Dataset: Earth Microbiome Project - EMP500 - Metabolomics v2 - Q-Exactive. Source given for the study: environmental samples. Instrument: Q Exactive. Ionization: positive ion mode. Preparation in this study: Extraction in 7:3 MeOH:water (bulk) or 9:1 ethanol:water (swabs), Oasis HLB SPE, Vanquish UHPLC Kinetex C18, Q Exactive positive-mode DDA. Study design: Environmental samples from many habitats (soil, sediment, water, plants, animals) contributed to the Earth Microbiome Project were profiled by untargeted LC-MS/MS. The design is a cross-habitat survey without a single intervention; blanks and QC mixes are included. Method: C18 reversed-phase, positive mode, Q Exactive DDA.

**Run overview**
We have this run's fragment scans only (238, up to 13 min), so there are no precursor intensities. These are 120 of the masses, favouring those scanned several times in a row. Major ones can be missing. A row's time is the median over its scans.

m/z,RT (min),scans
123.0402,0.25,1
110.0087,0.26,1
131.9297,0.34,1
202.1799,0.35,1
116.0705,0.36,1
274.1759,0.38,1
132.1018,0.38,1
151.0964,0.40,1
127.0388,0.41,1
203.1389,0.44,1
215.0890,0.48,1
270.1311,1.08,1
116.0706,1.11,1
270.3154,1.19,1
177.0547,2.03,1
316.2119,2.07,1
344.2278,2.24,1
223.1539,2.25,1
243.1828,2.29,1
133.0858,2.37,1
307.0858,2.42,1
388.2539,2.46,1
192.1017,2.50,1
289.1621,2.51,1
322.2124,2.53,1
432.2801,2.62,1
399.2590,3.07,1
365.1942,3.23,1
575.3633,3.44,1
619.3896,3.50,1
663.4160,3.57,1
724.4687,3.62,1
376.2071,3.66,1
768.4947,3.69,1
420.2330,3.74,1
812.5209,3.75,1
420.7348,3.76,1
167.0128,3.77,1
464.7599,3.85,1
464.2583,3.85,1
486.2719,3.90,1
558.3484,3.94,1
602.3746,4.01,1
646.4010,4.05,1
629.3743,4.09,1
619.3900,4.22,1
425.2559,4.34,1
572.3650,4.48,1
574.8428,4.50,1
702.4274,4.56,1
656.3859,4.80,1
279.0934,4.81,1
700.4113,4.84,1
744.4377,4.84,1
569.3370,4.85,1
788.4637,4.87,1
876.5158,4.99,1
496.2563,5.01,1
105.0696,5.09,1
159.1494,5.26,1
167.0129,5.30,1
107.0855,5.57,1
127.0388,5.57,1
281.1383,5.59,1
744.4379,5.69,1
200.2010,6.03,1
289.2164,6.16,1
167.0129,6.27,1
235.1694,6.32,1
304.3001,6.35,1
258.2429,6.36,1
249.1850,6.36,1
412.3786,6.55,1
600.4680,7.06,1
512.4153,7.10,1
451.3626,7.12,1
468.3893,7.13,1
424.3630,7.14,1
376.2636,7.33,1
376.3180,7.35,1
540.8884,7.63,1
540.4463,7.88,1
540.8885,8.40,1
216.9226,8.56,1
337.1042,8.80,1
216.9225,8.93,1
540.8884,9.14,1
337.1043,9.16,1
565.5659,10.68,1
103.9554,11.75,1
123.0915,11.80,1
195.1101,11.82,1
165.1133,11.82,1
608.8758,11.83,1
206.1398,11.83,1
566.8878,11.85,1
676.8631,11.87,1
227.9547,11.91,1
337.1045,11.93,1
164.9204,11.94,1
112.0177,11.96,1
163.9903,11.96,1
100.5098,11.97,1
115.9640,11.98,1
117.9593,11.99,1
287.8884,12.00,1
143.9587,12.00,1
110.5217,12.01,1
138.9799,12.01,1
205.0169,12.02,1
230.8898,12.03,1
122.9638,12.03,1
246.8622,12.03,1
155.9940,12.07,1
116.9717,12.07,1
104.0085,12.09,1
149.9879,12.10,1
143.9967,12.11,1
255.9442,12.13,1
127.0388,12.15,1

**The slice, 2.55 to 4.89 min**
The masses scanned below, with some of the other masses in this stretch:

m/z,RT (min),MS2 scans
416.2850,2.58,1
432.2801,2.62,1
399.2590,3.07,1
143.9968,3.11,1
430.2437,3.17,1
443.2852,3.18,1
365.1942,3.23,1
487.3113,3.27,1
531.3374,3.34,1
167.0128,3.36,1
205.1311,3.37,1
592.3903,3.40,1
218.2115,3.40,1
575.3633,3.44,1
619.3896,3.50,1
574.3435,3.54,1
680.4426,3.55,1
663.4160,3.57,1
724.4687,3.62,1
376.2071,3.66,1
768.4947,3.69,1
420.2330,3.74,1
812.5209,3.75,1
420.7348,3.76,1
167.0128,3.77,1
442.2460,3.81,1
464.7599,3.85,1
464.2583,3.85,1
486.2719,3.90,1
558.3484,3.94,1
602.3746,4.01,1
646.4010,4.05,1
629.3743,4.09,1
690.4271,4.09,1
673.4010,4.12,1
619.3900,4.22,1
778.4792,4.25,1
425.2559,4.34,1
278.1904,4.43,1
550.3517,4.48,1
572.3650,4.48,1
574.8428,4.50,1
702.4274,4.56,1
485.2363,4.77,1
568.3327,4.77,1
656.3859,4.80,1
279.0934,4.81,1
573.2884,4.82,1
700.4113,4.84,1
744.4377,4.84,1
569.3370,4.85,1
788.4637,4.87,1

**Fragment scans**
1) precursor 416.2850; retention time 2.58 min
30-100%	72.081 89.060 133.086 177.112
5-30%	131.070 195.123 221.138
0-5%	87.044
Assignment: Ion formula probably C18H42NO9+. (p = 0.84).
Assigned peaks: 221.138: C10H21O5+; 195.123: C8H19O5+; 177.112: C8H17O4+; 133.086: C6H13O3+; 131.070: C6H11O3+; 89.060: C4H9O2+; 87.044: C4H7O2+

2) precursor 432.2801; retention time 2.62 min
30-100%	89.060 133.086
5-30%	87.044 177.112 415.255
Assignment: Likely Nonaethylene glycol, OCCOCCOCCOCCOCCOCCOCCOCCOCCO (C18H38O10, [M+NH4]+). (p = 0.88).
Candidates for C18H38O10 [M+NH4]+, with the chance of each: Nonaethylene glycol, OCCOCCOCCOCCOCCOCCOCCOCCOCCO: 0.88; not listed: 0.12
Assigned peaks: 415.255: C18H39O10+ (NH3 lost); 177.112: C8H17O4+ from *CCOCCOCCOCCO; 133.086: C6H13O3+ from *CCOCCOCCO; 89.060: C4H9O2+ from *CCOCCO; 87.044: C4H7O2+

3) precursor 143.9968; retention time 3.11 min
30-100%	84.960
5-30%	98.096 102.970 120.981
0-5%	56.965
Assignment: Likely calcium adduct ion: CaC4H5N2Na+. (p = 0.80)

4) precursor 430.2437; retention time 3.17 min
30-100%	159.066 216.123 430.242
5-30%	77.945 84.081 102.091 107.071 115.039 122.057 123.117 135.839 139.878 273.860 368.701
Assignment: Likely COC(=O)CCC(=O)OCCN1C(C)(C)CC(OC(=O)CCC(=O)OC)CC1(C)C (C21H35NO8, [M+H]+). (p = 0.75).
Candidates for C21H35NO8 [M+H]+, with the chance of each: COC(=O)CCC(=O)OCCN1C(C)(C)CC(OC(=O)CCC(=O)OC)CC1(C)C: 0.75; not listed: 0.25
Assigned peaks: 430.242: C21H36NO8+ precursor; 216.123: C10H18NO4+; 159.066: C7H11O4+ from *CCOC(=O)CCC(=O)OC; 123.117: C9H15+; 115.039: C5H7O3+ from *C(=O)CCC(=O)OC; 107.071: C4H11O3+; 102.091: C5H12NO+; 84.081: C5H10N+ tetrahydropyridinium (piperidine type)

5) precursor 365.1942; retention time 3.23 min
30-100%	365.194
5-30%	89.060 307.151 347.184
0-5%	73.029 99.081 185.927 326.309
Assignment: C18H30NaO6+; most likely C18H30O6 as [M+Na]+. No structure assigned. This scan alone may not settle the call. (p = 0.84).
Assigned peaks: 365.194: C18H30NaO6+ precursor; 307.151: C15H24NaO5+ (C3H6O lost); 99.081: C6H11O+; 89.060: C4H9O2+; 73.029: C3H5O2+

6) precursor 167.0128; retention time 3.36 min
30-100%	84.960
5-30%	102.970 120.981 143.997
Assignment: Likely inorganic or metal-containing ion. (p = 0.80)

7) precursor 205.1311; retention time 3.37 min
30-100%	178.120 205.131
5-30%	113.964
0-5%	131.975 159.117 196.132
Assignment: Ion formula C10H18N2NaO+; adduct and structure open. This scan alone may not settle the call. (p = 0.93).
Assigned peaks: 205.131: C10H18N2NaO+ precursor; 178.120: C9H17NNaO+ (HCN lost)

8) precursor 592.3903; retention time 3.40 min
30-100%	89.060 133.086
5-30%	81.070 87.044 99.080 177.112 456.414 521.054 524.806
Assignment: C26H58NO13+; most likely C26H54O13 as [M+NH4]+. No structure assigned. (p = 0.80). Likely class: Organooxygen compounds.
Candidates for C26H54O13 [M+NH4]+, with the chance of each: CCOCCOCCOCCOCCOCCOCCOCCOCCOCCOCCOCCOCCO: 0.16; OCCOCCOCCOCCOCCOCCCCOCCOCCOCCOCCOCCOCCO: 0.09; not listed: 0.75
Assigned peaks: 177.112: C8H17O4+; 133.086: C6H13O3+; 99.080: C6H11O+; 89.060: C4H9O2+; 87.044: C4H7O2+; 81.070: C6H9+

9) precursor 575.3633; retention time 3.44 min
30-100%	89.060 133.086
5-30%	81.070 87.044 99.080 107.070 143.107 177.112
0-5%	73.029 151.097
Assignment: Elutes with scan 8, and together they fit one molecule, C26H54O13, as [M+NH4]+ there and [M+H]+ here. The ion is then C26H55O13+.
Candidates for C26H54O13 [M+H]+, with the chance of each: CCC(CO)(COCCOCCOCCOCCOCCO)COCCOCCOCCOCCOCCO (in silico): 0.11; not listed: 0.89
Assigned peaks: 177.112: C8H17O4+; 151.097: C6H15O4+; 143.107: C8H15O2+; 133.086: C6H13O3+; 107.070: C4H11O3+; 99.080: C6H11O+; 89.060: C4H9O2+; 87.044: C4H7O2+; 81.070: C6H9+; 73.029: C3H5O2+

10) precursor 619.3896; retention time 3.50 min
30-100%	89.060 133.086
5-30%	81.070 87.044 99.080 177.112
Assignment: Ion formula probably C28H59O14+. (p = 0.65).
Assigned peaks: 177.112: C8H17O4+; 133.086: C6H13O3+; 99.080: C6H11O+; 89.060: C4H9O2+; 87.044: C4H7O2+; 81.070: C6H9+

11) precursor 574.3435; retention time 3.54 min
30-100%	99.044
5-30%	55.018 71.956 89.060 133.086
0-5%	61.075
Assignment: Likely C=CC(=O)OCCOCCOCCOCCOCCOCCOCCOCCOCCOCCOCCO (C25H48O13, [M+NH4]+). (p = 0.73). Likely class: Carboxylic acids and derivatives.
Candidates for C25H48O13 [M+NH4]+, with the chance of each: C=CC(=O)OCCOCCOCCOCCOCCOCCOCCOCCOCCOCCOCCO: 0.73; not listed: 0.27
Assigned peaks: 133.086: C6H13O3+; 99.044: C5H7O2+ from *CCOC(=O)C=C; 89.060: C4H9O2+; 55.018: C3H3O+

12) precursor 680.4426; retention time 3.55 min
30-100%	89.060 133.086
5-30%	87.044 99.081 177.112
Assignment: C30H66NO15+; most likely C30H62O15 as [M+NH4]+. No structure assigned. (p = 0.86).
Candidates for C30H62O15 [M+NH4]+, with the chance of each: CCOCCOCCOCCOCCOCCOCCOCCOCCOCCOCCOCCOCCOCCOCCO: 0.43; OCCOCCOCCOCCOCCOCCOCCCCOCCOCCOCCOCCOCCOCCOCCO: 0.17; not listed: 0.40
Assigned peaks: 177.112: C8H17O4+; 133.086: C6H13O3+; 99.081: C6H11O+; 89.060: C4H9O2+; 87.044: C4H7O2+

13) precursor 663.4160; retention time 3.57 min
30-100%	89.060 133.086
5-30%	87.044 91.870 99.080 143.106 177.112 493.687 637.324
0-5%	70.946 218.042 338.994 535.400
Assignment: Comes out with scan 12, and together they fit one molecule, C30H62O15, as [M+NH4]+ there and [M+H]+ here. The ion is then C30H63O15+.
Assigned peaks: 177.112: C8H17O4+; 143.106: C8H15O2+; 133.086: C6H13O3+; 99.080: C6H11O+; 89.060: C4H9O2+; 87.044: C4H7O2+

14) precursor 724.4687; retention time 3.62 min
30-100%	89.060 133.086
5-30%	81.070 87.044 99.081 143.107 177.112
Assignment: Ion formula probably C32H70NO16+. (p = 0.59).
Candidates for C32H66O16 [M+NH4]+, with the chance of each: OCCOCCOCCOCCOCCOCCOCCOCCCCOCCOCCOCCOCCOCCOCCOCCO (in silico): 0.11; CCOCCOCCOCCOCCOCCOCCOCCOCCOCCOCCOCCOCCOCCOCCOCCO: 0.04; not listed: 0.85
Assigned peaks: 177.112: C8H17O4+; 143.107: C8H15O2+; 133.086: C6H13O3+; 99.081: C6H11O+; 89.060: C4H9O2+; 87.044: C4H7O2+; 81.070: C6H9+

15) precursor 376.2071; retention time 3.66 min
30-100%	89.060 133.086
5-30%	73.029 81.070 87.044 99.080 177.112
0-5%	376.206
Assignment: Ion formula probably C16H30N3O7+. This ion alone may not settle the call. (p = 0.56).
Assigned peaks: 376.206: C16H30N3O7+ precursor; 177.112: C8H17O4+ (C8H13N3O3 lost); 133.086: C6H13O3+; 99.080: C6H11O+; 89.060: C4H9O2+; 87.044: C4H7O2+; 81.070: C6H9+; 73.029: C3H5O2+

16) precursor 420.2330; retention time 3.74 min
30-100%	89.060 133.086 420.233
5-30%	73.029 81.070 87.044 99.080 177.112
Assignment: Low-mass fragments fit 133.086 C6H13O3+, 99.080 C6H11O+, 89.060 C4H9O2+, 87.044 C4H7O2+, 81.070 C6H9+, 73.029 C3H5O2+.

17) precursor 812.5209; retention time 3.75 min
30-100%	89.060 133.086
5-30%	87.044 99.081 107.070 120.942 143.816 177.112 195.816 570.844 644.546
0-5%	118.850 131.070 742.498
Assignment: C36H78NO18+; most likely C36H74O18 as [M+NH4]+. No structure assigned. (p = 0.89). Likely class: Organooxygen compounds.
Assigned peaks: 177.112: C8H17O4+; 133.086: C6H13O3+; 131.070: C6H11O3+; 107.070: C4H11O3+; 99.081: C6H11O+; 89.060: C4H9O2+; 87.044: C4H7O2+

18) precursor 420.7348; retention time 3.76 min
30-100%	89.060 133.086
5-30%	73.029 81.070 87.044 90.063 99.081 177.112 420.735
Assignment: Low-mass fragments fit 133.086 C6H13O3+, 99.081 C6H11O+, 89.060 C4H9O2+, 87.044 C4H7O2+, 81.070 C6H9+, 73.029 C3H5O2+.

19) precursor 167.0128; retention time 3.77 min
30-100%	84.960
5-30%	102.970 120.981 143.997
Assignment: Likely inorganic or metal-containing ion. (p = 0.80)

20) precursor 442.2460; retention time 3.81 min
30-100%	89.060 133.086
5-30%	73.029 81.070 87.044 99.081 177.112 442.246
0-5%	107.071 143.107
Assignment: Ranked ion formulas (unconfirmed): C19H40NO8S+ 0.13. Low-mass fragments fit 133.086 C6H13O3+, 99.081 C6H11O+, 89.060 C4H9O2+, 87.044 C4H7O2+, 81.070 C6H9+, 73.029 C3H5O2+.

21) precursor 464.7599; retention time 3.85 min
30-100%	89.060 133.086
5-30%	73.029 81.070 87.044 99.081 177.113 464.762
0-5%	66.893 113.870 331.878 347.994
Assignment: Low-mass fragments fit 133.086 C6H13O3+, 99.081 C6H11O+, 89.060 C4H9O2+, 87.044 C4H7O2+, 81.070 C6H9+, 73.029 C3H5O2+.

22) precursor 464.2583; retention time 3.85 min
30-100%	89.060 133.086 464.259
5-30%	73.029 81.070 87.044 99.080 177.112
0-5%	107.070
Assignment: Low-mass fragments fit 133.086 C6H13O3+, 99.080 C6H11O+, 89.060 C4H9O2+, 87.044 C4H7O2+, 81.070 C6H9+, 73.029 C3H5O2+.

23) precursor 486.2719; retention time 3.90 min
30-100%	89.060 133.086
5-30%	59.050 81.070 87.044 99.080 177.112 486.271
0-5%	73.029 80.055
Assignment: Low-mass fragments fit 133.086 C6H13O3+, 99.080 C6H11O+, 89.060 C4H9O2+, 87.044 C4H7O2+, 81.070 C6H9+, 59.050 C3H7O+.

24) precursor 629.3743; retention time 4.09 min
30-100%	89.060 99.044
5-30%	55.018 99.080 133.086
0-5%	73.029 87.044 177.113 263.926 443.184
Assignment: Ion formula probably C29H57O14+. (p = 0.67).
Assigned peaks: 177.113: C8H17O4+; 133.086: C6H13O3+; 99.080: C6H11O+; 99.044: C5H7O2+; 89.060: C4H9O2+; 87.044: C4H7O2+; 73.029: C3H5O2+; 55.018: C3H3O+

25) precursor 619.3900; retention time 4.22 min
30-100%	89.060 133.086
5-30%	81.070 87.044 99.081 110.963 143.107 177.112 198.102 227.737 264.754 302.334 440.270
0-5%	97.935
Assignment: Ion formula probably C28H59O14+. (p = 0.65).
Assigned peaks: 177.112: C8H17O4+; 143.107: C8H15O2+; 133.086: C6H13O3+; 99.081: C6H11O+; 89.060: C4H9O2+; 87.044: C4H7O2+; 81.070: C6H9+

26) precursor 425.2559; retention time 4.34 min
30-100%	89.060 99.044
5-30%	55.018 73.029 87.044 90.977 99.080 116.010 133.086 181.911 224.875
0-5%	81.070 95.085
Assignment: Ranked ion formulas (unconfirmed): C20H41O7S+ 0.37. Low-mass fragments fit 133.086 C6H13O3+, 99.080 C6H11O+, 99.044 C5H7O2+, 89.060 C4H9O2+, 87.044 C4H7O2+, 73.029 C3H5O2+, 55.018 C3H3O+.

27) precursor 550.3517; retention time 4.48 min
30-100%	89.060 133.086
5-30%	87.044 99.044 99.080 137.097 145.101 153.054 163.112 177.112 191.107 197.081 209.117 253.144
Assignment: Low-mass fragments fit 163.112 C11H15O+, 145.101 C11H13+, 137.097 C9H13O+, 133.086 C6H13O3+, 99.080 C6H11O+, 99.044 C5H7O2+, 89.060 C4H9O2+, 87.044 C4H7O2+.

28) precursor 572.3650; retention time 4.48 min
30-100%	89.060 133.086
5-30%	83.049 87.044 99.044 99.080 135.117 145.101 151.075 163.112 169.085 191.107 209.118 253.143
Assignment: Ranked ion formulas (unconfirmed): C26H54NO12+ 0.62. Top candidate: [M+NH4]+ of C26H50O12. Assuming C26H54NO12+: assigned ions: 253.143 C14H21O4+, 209.118 C12H17O3+, 191.107 C12H15O2+, 169.085 C9H13O3+, 163.112 C11H15O+, 151.075 C9H11O2+, 145.101 C11H13+, 135.117 C10H15+, 133.086 C6H13O3+, 99.080 C6H11O+, 99.044 C5H7O2+, 89.060 C4H9O2+, 87.044 C4H7O2+, 83.049 C5H7O+.

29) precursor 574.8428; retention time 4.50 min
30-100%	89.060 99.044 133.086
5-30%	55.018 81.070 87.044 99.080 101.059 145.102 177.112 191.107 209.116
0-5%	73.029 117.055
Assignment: Low-mass fragments fit 145.102 C11H13+, 133.086 C6H13O3+, 101.059 C5H9O2+, 99.080 C6H11O+, 99.044 C5H7O2+, 89.060 C4H9O2+, 87.044 C4H7O2+, 81.070 C6H9+, 55.018 C3H3O+.

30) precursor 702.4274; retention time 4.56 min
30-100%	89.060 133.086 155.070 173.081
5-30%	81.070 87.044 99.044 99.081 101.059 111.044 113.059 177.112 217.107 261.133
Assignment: Ion formula probably C32H64NO15+. (p = 0.51).
Assigned peaks: 261.133: C12H21O6+; 217.107: C10H17O5+; 177.112: C8H17O4+; 173.081: C8H13O4+; 155.070: C8H11O3+; 133.086: C6H13O3+; 113.059: C6H9O2+; 111.044: C6H7O2+; 101.059: C5H9O2+; 99.081: C6H11O+; 99.044: C5H7O2+; 89.060: C4H9O2+; 87.044: C4H7O2+; 81.070: C6H9+

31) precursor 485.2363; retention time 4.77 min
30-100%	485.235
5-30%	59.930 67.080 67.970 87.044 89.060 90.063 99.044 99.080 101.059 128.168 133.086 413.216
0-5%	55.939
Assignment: Ranked ion formulas (unconfirmed): C22H38NaO10+ 0.14; C24H37O10+ 0.13. Low-mass fragments fit 133.086 C6H13O3+, 101.059 C5H9O2+, 99.080 C6H11O+, 99.044 C5H7O2+, 89.060 C4H9O2+, 87.044 C4H7O2+.

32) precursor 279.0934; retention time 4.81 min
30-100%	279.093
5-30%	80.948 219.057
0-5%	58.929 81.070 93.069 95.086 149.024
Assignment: Ion formula C18H16OP+; adduct and structure open.

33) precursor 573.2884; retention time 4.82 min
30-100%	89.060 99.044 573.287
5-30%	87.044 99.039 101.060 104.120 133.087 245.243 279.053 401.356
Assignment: C26H46NaO12+; most likely C26H46O12 as [M+Na]+. No structure assigned. (p = 0.75).
Assigned peaks: 573.287: C26H46NaO12+ precursor; 133.087: C6H13O3+; 101.060: C5H9O2+; 99.044: C5H7O2+; 89.060: C4H9O2+; 87.044: C4H7O2+

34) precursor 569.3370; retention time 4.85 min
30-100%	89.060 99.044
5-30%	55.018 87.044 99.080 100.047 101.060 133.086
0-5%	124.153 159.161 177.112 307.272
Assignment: C26H50NO12+; most likely C26H46O12 as [M+NH4]+. No structure assigned. What was isolated is the M+1 isotope of that ion. (p = 0.84)

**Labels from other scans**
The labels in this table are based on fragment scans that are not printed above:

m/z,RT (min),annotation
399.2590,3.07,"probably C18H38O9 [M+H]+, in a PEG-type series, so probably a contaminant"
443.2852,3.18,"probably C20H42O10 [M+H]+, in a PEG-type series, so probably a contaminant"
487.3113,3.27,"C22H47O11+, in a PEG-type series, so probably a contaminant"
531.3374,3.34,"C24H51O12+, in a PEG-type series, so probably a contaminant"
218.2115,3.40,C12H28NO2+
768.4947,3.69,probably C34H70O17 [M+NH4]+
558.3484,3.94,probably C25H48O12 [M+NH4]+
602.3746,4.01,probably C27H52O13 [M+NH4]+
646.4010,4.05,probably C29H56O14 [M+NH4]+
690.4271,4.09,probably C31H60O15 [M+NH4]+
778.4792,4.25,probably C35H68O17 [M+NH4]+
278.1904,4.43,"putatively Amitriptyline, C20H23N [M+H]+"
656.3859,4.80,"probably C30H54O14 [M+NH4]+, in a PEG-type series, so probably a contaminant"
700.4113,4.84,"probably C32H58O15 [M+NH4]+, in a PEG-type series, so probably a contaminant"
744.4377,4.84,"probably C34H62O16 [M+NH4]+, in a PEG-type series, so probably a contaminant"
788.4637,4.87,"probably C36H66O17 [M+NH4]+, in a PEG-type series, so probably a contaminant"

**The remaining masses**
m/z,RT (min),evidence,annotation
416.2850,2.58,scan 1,tentatively C18H42NO9+
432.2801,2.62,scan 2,"likely Nonaethylene glycol, C18H38O10 [M+NH4]+, usually a lab contaminant"
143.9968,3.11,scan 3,probably a calcium adduct ion
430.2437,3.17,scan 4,"likely COC(=O)CCC(=O)OCCN1C(C)(C)CC(OC(=O)CCC(=O)OC)CC1(C)C, C21H35NO8 [M+H]+, usually a lab contaminant"
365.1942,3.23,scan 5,probably C18H30O6 [M+Na]+
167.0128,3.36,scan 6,probably an inorganic or metal-containing ion
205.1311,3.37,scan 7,probably C10H18N2NaO+
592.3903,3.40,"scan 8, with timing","probably [M+NH4]+ of the molecule that gives 575.3633 (C26H54O13), in a PEG-type series, so probably a contaminant"
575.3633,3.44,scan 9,"probably C26H54O13 [M+H]+, in a PEG-type series, so probably a contaminant"
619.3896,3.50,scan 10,"tentatively C28H59O14+, in a PEG-type series, so probably a contaminant"
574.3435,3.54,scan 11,"likely C=CC(=O)OCCOCCOCCOCCOCCOCCOCCOCCOCCOCCOCCO, C25H48O13 [M+NH4]+, usually a lab contaminant"
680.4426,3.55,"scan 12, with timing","probably [M+NH4]+ of the molecule that gives 663.4160 (C30H62O15), in a PEG-type series, so probably a contaminant"
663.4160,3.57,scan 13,"probably C30H62O15 [M+H]+, in a PEG-type series, so probably a contaminant"
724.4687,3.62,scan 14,tentatively C32H70NO16+
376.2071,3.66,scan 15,tentatively C16H30N3O7+
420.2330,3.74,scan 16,unknown
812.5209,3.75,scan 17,probably C36H74O18 [M+NH4]+
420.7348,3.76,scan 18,unknown
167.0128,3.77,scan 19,probably an inorganic or metal-containing ion
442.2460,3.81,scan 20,unknown
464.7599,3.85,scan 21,unknown
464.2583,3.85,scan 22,unknown
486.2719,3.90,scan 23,unknown
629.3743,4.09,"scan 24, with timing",probably [M+H]+ of the molecule that gives 646.4010 (C29H56O14)
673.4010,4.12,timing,probably [M+H]+ of the molecule that gives 690.4271 (C31H60O15)
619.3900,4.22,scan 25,tentatively C28H59O14+
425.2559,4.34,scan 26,unknown
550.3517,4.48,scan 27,unknown
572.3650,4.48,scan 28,unknown
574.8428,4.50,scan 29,unknown
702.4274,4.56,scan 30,tentatively C32H64NO15+
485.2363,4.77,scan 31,unknown
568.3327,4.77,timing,probably [M+NH4]+ of the molecule that gives 573.2884 (C26H46O12)
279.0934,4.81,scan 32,probably C18H16OP+
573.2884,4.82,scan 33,probably C26H46O12 [M+Na]+
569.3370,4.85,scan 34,perhaps an isotope peak of C26H50NO12+

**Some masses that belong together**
- At 3.44 min, 2 masses probably come from one molecule, C26H54O13, in a PEG-type series, so probably a contaminant: 575.3633 [M+H]+ and 592.3903 [M+NH4]+.
- At 3.57 min, 2 masses probably come from one molecule, C30H62O15, in a PEG-type series, so probably a contaminant: 663.4160 [M+H]+ and 680.4426 [M+NH4]+.
- At 4.05 min, 2 masses probably come from one molecule, C29H56O14: 646.4010 [M+NH4]+ and 629.3743 [M+H]+.
- At 4.09 min, 2 masses probably come from one molecule, C31H60O15: 690.4271 [M+NH4]+ and 673.4010 [M+H]+.
- At 4.82 min, 2 masses probably come from one molecule, C26H46O12: 573.2884 [M+Na]+ and 568.3327 [M+NH4]+.